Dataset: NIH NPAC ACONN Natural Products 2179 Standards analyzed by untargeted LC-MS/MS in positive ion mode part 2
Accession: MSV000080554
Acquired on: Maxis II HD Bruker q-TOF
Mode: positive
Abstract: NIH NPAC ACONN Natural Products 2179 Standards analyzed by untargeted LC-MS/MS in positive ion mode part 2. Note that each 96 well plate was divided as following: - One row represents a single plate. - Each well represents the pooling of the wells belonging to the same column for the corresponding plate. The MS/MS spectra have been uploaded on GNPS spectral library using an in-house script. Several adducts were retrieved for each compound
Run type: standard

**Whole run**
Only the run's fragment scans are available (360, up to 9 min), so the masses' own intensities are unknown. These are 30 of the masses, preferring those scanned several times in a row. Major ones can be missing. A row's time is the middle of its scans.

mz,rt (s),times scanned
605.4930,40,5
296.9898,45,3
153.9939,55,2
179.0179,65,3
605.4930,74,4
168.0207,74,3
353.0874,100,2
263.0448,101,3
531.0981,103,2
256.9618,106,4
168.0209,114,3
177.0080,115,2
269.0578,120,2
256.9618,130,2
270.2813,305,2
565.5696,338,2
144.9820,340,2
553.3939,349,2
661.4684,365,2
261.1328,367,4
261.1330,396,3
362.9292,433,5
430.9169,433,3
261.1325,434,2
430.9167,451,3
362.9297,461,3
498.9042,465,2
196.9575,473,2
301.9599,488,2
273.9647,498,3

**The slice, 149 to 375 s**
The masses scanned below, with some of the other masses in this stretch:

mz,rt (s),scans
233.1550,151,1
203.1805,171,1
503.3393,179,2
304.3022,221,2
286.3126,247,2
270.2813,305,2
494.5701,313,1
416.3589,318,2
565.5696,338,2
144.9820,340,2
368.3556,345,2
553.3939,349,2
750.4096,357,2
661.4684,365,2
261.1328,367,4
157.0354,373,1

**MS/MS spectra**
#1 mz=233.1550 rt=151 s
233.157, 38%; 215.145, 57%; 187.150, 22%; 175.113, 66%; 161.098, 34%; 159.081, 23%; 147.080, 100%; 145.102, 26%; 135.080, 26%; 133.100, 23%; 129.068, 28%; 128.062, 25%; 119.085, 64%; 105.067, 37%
Composition C15H21O2+; not identified further. Likely class: Prenol lipids.
Chance of each structure for C15H22O3 [M+H-H2O]+:
- 20% Aerugidiol, CC1=CC(=O)C(=C(C)C)CC2C(C)(O)CCC12O
- 80% something else

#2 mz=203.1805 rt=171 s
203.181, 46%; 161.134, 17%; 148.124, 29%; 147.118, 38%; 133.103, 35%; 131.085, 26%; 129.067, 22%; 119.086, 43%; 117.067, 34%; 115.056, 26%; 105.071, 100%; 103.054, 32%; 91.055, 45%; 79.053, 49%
Composition C15H23+; not identified further.

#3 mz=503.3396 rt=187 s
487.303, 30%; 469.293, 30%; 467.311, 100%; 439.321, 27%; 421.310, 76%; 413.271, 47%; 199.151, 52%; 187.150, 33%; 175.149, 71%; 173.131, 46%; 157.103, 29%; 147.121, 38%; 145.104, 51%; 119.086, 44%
Composition C30H47O6+; not identified further.
Chance of each structure for C30H46O6 [M+H]+:
- 7% ilexgeninA, CC1CCC2(C(=O)O)CCC3(C)C(=CCC4C5(C)CCC(O)C(C)(C(=O)O)C5CCC43C)C2C1(C)O
- 5% 1-Hydroxy-2-oxopomolic acid, CC1CCC2(C(=O)O)CCC3(C)C(=CCC4C5(C)C(O)C(=O)C(O)C(C)(C)C5CCC43C)C2C1(C)O
- 88% something else

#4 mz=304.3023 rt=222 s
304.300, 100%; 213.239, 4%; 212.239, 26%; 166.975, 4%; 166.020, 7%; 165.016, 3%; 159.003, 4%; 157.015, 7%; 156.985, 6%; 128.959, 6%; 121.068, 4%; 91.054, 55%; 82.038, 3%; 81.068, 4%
Composition C21H38N+; not identified further.

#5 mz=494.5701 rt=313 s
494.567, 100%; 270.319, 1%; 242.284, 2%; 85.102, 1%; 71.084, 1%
Composition C34H72N+; not identified further.

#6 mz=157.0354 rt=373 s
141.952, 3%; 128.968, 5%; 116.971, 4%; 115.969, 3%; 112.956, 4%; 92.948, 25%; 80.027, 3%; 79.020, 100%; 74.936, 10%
Composition C4H13O2S2+; not identified further.

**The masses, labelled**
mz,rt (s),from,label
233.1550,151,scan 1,C15H21O2+
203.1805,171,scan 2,C15H23+
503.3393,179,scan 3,C30H47O6+
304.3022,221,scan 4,C21H38N+
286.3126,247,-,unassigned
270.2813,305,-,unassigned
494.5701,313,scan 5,C34H72N+
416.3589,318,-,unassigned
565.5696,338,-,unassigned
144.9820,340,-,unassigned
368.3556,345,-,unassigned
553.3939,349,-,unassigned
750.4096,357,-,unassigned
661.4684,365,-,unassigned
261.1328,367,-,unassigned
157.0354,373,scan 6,C4H13O2S2+